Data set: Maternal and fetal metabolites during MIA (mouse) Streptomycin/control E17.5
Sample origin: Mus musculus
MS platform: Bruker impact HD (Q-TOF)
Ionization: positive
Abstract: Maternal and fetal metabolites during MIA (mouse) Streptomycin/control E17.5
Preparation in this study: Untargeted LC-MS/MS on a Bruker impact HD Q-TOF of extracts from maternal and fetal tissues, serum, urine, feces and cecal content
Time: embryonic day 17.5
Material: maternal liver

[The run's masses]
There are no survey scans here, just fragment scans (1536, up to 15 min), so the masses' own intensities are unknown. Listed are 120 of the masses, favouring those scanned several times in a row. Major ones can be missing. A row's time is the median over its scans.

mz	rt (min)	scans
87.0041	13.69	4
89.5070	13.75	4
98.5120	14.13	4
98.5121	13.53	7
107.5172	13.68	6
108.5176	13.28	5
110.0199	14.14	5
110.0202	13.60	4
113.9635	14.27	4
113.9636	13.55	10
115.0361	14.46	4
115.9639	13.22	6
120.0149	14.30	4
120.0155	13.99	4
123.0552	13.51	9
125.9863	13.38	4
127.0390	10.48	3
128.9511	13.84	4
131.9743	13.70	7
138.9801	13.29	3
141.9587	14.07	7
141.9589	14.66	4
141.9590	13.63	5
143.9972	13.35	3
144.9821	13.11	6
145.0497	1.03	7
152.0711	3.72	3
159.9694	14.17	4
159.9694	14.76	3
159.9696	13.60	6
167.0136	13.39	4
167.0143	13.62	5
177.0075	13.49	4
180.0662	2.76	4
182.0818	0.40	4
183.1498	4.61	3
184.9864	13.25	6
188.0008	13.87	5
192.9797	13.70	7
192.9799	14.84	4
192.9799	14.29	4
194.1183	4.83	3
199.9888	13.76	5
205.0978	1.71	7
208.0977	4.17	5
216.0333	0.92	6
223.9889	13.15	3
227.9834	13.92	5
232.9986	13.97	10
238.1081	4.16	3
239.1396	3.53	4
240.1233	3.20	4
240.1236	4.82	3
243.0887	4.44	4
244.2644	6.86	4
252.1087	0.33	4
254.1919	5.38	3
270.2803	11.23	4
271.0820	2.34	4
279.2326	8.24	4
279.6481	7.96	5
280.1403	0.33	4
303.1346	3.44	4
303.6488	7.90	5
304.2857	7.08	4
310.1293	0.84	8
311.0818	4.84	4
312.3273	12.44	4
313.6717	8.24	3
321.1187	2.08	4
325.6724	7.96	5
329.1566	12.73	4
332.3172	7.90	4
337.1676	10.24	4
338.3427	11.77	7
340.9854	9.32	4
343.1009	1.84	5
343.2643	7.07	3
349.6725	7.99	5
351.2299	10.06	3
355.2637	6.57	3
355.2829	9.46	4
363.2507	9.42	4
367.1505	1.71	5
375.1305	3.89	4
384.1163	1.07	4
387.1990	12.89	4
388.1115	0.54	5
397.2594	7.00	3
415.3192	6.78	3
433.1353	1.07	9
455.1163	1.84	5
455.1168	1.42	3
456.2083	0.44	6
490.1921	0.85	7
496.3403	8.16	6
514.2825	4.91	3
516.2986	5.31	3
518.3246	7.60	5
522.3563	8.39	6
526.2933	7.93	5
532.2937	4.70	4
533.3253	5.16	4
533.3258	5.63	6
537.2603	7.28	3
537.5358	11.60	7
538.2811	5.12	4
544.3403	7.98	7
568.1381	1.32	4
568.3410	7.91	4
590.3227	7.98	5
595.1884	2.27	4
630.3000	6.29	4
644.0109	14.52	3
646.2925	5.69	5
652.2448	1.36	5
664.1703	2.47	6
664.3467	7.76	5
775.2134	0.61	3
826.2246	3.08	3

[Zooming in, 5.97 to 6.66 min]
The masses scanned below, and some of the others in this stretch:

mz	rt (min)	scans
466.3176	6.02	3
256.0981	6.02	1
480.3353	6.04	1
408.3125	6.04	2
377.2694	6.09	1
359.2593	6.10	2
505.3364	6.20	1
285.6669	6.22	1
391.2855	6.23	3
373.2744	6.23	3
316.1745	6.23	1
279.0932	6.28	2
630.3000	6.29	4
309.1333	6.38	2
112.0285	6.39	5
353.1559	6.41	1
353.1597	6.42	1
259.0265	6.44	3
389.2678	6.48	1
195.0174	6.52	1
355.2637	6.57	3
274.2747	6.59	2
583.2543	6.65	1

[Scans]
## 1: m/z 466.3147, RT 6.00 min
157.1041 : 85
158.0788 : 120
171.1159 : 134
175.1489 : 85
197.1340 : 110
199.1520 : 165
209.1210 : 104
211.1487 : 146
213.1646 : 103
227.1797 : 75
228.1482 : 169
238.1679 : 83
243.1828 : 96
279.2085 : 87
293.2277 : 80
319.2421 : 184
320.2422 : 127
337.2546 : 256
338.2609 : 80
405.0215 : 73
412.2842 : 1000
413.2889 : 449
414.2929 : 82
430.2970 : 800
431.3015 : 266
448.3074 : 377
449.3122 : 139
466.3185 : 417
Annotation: Tentative: glycocholic acid (C26H43NO6, [M+H]+), CC(CCC(=O)NCC(=O)O)C1CCC2C3C(O)CC4CC(O)CCC4(C)C3CC(O)C12C, or a close isomer. Class: Lipids and lipid-like molecules > Steroids and steroid derivatives.
Annotated peaks:
- 466.3185 = C26H44NO6+ precursor
- 448.3074 = C26H42NO5+ (H2O lost)
- 430.2970 = C26H40NO4+ (2 H2O lost)
- 412.2842 = C26H38NO3+ (3 H2O lost)
- 337.2546 = C24H33O+
- 320.2422 = C16H34NO5+
- 319.2421 = C24H31+
- 227.1797 = C17H23+
- 213.1646 = C16H21+
- 211.1487 = C16H19+
- 197.1340 = C15H17+
- 175.1489 = C13H19+
- 171.1159 = C13H15+

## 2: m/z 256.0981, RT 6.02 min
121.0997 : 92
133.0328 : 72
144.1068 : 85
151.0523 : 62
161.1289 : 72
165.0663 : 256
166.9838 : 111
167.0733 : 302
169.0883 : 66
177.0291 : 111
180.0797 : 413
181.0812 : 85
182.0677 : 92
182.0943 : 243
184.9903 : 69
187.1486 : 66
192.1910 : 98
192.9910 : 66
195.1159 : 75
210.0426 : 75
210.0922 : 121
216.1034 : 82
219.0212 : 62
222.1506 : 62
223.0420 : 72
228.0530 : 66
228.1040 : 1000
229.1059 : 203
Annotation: C15H14NO3+; most likely C15H13NO3 as [M+H]+. No structure assigned.
Annotated peaks:
- 228.1040 = C14H14NO2+ (CO lost)
- 210.0922 = C14H12NO+ (CH2O2 lost)
- 180.0797 = C13H10N+ (C2H4O3 lost)

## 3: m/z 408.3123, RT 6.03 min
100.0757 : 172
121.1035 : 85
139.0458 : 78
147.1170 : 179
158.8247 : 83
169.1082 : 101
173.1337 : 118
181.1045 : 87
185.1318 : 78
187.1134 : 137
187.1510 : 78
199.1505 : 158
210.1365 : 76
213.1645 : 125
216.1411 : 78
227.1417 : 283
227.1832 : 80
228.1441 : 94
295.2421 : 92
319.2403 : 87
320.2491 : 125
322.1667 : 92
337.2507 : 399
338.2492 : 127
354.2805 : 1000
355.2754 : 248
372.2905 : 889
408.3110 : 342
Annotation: C24H42NO4+; most likely C24H41NO4 as [M+H]+. No structure assigned. Class: Steroids and steroid derivatives.
Ranked candidates for C24H41NO4 [M+H]+:
- CC(CCC(N)=O)C1CCC2C3C(O)CC4CC(O)CCC4(C)C3CC(O)C12C 44%
- CC(CCC(=O)O)C1CCC2C3C(O)CC4CC(N)CCC4(C)C3CC(O)C12C 4%
- not listed 52%
Annotated peaks:
- 408.3110 = C24H42NO4+ precursor
- 372.2905 = C24H38NO2+ (2 H2O lost)
- 354.2805 = C24H36NO+ (3 H2O lost)
- 338.2492 = C23H32NO+
- 337.2507 = C24H33O+
- 319.2403 = C24H31+
- 295.2421 = C22H31+
- 213.1645 = C16H21+
- 187.1134 = C13H15O+
- 185.1318 = C14H17+
- 173.1337 = C13H17+
- 147.1170 = C11H15+
- 100.0757 = C5H10NO+

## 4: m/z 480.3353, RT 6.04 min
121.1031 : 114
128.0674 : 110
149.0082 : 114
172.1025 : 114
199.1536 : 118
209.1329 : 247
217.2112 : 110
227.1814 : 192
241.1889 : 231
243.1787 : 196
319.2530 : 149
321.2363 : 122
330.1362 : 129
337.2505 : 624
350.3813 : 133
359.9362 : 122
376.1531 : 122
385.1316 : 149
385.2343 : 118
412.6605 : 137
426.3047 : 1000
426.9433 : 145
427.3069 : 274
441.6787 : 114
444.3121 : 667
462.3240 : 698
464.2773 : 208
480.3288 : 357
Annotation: C27H46NO6+; most likely C27H45NO6 as [M+H]+. No structure assigned.

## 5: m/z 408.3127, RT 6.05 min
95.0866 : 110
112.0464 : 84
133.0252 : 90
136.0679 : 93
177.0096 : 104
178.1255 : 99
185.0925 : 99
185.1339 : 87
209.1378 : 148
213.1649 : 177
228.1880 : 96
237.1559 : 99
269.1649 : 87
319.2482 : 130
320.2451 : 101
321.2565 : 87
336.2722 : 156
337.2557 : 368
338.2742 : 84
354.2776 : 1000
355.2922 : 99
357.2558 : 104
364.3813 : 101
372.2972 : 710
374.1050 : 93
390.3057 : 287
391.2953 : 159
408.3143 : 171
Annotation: C24H42NO4+; most likely C24H41NO4 as [M+H]+. No structure assigned.

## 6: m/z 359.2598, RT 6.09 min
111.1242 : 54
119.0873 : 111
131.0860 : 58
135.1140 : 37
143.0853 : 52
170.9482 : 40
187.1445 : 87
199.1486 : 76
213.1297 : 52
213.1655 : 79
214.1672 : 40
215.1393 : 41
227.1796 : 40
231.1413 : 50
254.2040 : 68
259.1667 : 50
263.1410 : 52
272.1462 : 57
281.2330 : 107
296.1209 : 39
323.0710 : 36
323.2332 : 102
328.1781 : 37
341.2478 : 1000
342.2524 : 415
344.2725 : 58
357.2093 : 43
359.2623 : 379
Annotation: The ion is C23H35O3+. Class: Steroids and steroid derivatives.
Ranked candidates for C23H38O5 [M+H-2H2O]+:
- Norcholic acid, CC(CC(=O)O)C1CCC2C3C(O)CC4CC(O)CCC4(C)C3CC(O)C12C 21%
- not listed 79%
Annotated peaks:
- 359.2623 = C23H35O3+ precursor
- 341.2478 = C23H33O2+ (H2O lost)
- 227.1796 = C17H23+
- 213.1655 = C16H21+
- 199.1486 = C15H19+
- 143.0853 = C11H11+
- 131.0860 = C10H11+

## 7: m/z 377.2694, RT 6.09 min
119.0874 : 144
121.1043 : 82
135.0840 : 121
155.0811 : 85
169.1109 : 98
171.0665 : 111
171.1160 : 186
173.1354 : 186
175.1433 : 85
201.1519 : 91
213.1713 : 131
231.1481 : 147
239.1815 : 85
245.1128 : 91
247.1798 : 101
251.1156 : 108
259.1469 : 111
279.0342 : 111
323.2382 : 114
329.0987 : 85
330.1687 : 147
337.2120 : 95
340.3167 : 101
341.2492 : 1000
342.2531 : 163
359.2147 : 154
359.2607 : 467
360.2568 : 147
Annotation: C23H37O4+; most likely C23H36O4 as [M+H]+. No structure assigned.
Annotated peaks:
- 359.2607 = C23H35O3+ (H2O lost)
- 341.2492 = C23H33O2+ (2 H2O lost)
- 323.2382 = C23H31O+ (3 H2O lost)
- 171.1160 = C13H15+
- 171.0665 = C8H11O4+

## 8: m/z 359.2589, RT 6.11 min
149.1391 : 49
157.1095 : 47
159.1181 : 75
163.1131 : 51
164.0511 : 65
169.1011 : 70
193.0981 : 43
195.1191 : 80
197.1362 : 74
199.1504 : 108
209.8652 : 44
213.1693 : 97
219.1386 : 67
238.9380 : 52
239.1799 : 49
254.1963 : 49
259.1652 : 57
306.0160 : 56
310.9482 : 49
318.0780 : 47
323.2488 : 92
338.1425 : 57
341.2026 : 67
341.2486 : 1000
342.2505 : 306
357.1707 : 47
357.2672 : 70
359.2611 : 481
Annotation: Comes out with scan 7, and the two masses fit one molecule, C23H36O4, as [M+H]+ there and [M+H-H2O]+ here. That would make the ion C23H35O3+.
Annotated peaks:
- 359.2611 = C23H35O3+ precursor
- 341.2486 = C23H33O2+ (H2O lost)
- 239.1799 = C18H23+
- 219.1386 = C14H19O2+
- 169.1011 = C13H13+
- 163.1131 = C11H15O+
- 159.1181 = C12H15+

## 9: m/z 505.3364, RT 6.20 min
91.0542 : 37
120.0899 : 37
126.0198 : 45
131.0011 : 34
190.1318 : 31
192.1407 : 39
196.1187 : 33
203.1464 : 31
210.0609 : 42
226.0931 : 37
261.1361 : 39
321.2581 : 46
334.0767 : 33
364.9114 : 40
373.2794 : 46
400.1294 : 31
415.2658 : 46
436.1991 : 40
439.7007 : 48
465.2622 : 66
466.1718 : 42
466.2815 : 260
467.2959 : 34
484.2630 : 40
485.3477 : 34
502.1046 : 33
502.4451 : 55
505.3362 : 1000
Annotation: Low-mass fragments fit 126.0198 C5H4NO3+, 91.0542 C7H7+. No formula scored well. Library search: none.

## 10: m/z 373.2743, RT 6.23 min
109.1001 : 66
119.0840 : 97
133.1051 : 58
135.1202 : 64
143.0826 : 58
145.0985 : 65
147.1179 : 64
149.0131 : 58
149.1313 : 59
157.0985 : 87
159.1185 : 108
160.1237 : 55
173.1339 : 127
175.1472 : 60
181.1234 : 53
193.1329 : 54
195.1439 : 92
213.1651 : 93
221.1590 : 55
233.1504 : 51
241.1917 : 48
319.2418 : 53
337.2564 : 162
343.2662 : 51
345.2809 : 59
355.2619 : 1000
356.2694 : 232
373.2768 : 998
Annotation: The ion is C24H37O3+. Class: Steroids and steroid derivatives.
Annotated peaks:
- 373.2768 = C24H37O3+ precursor
- 355.2619 = C24H35O2+ (H2O lost)
- 345.2809 = C23H37O2+ (CO lost)
- 343.2662 = C23H35O2+ (CH2O lost)
- 319.2418 = C24H31+ (3 H2O lost)
- 213.1651 = C16H21+
- 181.1234 = C11H17O2+
- 175.1472 = C13H19+
- 173.1339 = C13H17+
- 159.1185 = C12H15+
- 147.1179 = C11H15+
- 109.1001 = C8H13+

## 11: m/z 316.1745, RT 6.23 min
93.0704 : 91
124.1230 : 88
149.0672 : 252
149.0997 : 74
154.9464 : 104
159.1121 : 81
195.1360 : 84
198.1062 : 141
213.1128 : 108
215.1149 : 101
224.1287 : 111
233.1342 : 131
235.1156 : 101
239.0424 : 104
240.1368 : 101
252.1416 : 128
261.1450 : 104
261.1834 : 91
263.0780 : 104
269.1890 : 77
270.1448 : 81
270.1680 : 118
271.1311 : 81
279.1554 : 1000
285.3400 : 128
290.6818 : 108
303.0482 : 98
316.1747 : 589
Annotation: Losses from the precursor: CH2O2 to 270.1680. Low-mass fragments fit 93.0704 C7H9+. No formula scored well. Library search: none.

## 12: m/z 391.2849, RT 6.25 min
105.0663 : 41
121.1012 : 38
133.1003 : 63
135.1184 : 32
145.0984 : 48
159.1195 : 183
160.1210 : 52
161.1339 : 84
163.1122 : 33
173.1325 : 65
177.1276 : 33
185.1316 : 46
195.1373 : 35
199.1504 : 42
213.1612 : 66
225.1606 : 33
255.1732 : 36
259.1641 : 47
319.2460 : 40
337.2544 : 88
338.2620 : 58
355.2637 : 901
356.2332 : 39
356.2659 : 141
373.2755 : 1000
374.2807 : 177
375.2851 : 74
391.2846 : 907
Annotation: The ion is C24H39O4+. Class: Steroids and steroid derivatives.
Ranked candidates:
- 3beta-Hydroxy-11-oxo-5beta-cholan-24-oic Acid, CC(CCC(=O)O)C1CCC2C3CCC4CC(O)CCC4(C)C3C(=O)CC12C as [M+H]+ 6%
- cholic acid, CC(CCC(=O)O)C1CCC2C3C(O)CC4CC(O)CCC4(C)C3CC(O)C12C as [M+H-H2O]+ 4%
- 3a,7k-chenodeoxy-cholic-acid, CC(CCC(=O)O)C1CCC2C3C(=O)CC4CC(O)CCC4(C)C3CCC12C as [M+H]+ 4%
- not listed 86%
Annotated peaks:
- 391.2846 = C24H39O4+ precursor
- 373.2755 = C24H37O3+ (H2O lost)
- 355.2637 = C24H35O2+ (2 H2O lost)
- 337.2544 = C24H33O+ (3 H2O lost)
- 185.1316 = C14H17+
- 173.1325 = C13H17+
- 161.1339 = C12H17+
- 133.1003 = C10H13+

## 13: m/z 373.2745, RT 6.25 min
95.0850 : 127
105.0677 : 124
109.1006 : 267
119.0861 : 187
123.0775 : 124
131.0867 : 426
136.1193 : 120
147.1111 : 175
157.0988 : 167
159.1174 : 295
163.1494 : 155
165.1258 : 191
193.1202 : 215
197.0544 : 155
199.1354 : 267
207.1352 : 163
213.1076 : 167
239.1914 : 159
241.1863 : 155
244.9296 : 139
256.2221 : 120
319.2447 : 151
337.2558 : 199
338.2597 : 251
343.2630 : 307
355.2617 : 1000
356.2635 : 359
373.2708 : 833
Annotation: Losses from the precursor: CH2O to 343.2630, 2 H2O to 337.2558, 3 H2O to 319.2447. Low-mass fragments fit 163.1494 C12H19+, 159.1174 C12H15+, 131.0867 C10H11+, 119.0861 C9H11+. No formula scored well. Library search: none.

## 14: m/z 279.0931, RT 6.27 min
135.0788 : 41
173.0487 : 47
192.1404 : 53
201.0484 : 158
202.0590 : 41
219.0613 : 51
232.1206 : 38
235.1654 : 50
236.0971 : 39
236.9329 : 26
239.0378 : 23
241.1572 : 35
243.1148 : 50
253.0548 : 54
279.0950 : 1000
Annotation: [M+H]+ of C18H15OP; a weak lead is Triphenylphosphine oxide, O=P(c1ccccc1)(c1ccccc1)c1ccccc1 or something close to it.

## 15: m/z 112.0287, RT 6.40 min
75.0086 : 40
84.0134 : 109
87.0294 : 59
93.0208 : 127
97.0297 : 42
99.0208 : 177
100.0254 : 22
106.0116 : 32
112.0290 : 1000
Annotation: No formula scored well. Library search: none.

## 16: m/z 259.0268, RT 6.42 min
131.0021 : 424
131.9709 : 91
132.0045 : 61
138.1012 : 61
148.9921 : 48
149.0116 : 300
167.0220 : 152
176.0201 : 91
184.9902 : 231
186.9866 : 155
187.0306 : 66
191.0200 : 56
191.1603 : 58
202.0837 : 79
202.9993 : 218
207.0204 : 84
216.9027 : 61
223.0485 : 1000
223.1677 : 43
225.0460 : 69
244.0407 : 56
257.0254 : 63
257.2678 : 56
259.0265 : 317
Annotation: Probably not a sample metabolite as such: iron adduct ion, FeC9H15O5+.

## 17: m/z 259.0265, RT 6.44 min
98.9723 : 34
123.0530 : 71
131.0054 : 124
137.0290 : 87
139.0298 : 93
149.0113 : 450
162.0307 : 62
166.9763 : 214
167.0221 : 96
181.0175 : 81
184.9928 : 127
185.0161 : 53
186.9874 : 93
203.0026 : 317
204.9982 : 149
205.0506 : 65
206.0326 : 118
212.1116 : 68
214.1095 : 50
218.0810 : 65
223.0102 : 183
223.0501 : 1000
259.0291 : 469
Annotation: Probably not a sample metabolite as such: iron adduct ion, FeC9H15O5+.

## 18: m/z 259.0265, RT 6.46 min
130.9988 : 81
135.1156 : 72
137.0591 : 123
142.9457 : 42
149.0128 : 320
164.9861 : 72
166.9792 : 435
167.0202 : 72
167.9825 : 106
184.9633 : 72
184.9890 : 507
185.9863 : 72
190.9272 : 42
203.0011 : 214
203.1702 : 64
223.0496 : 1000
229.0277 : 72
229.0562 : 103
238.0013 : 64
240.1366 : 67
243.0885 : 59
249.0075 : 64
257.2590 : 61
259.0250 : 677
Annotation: Reads as metal adduct ion.

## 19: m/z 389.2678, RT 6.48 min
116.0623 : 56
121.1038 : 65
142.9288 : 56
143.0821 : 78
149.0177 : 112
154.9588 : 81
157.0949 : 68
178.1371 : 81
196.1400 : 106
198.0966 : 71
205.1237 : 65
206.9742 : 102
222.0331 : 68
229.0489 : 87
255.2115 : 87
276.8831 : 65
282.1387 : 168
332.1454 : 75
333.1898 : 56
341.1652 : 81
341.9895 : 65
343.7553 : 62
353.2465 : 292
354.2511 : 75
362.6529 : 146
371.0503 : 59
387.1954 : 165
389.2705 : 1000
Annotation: Ion formula probably C24H37O4+. The call may need more than this one scan.

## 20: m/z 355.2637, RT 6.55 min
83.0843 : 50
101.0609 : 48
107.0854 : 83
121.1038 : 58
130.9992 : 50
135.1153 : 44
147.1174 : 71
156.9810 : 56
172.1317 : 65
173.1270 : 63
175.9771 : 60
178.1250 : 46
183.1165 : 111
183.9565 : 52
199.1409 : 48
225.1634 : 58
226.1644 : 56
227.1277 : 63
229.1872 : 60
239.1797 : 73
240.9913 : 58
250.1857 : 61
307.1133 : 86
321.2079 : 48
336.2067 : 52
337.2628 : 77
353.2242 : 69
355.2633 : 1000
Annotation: Ion formula probably C24H35O2+.

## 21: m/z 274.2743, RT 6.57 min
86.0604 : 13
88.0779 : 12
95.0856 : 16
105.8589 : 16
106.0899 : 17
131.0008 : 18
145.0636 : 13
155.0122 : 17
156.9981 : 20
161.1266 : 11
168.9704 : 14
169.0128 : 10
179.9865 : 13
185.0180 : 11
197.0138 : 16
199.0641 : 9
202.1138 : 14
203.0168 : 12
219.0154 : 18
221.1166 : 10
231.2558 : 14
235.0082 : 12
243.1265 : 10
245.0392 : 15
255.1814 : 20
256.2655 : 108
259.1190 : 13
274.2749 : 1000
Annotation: The ion is C16H36NO2+.

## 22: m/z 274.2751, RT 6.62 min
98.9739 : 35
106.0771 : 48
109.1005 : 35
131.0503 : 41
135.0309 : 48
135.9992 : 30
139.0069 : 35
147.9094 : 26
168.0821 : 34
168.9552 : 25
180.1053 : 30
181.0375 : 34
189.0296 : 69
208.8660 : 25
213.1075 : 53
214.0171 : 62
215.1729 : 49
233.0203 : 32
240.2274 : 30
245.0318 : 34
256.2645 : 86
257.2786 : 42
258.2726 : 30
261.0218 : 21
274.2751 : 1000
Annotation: The ion is C16H36NO2+. A better scan would help confirm this.

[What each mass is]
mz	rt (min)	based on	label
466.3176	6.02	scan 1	tentatively glycocholic acid or an isomer, C26H43NO6 [M+H]+
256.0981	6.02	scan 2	probably C15H13NO3 [M+H]+
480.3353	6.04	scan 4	probably C27H45NO6 [M+H]+
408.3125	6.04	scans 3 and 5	probably C24H41NO4 [M+H]+
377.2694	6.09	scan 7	probably C23H36O4 [M+H]+
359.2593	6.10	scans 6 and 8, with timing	probably [M+H-H2O]+ of the molecule that gives 377.2694 (C23H36O4)
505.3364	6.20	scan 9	unlabelled
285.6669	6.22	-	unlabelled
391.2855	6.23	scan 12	C24H39O4+
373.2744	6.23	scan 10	C24H37O3+
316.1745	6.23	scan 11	unlabelled
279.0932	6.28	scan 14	tentatively Triphenylphosphine oxide or an isomer, C18H15OP [M+H]+, usually a lab contaminant
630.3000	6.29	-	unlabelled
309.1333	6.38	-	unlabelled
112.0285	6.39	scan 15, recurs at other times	unlabelled (perhaps background, or a peak's tail)
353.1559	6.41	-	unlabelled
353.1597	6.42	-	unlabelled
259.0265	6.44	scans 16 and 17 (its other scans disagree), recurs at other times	probably an iron adduct ion (perhaps background, or a peak's tail)
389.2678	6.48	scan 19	tentatively C24H37O4+
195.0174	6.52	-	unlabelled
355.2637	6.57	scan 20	tentatively C24H35O2+
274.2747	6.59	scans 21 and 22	probably C16H36NO2+
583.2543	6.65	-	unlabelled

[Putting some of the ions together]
- At 6.09 min, 2 masses probably come from one molecule, C23H36O4: 377.2694 [M+H]+ and 359.2593 [M+H-H2O]+.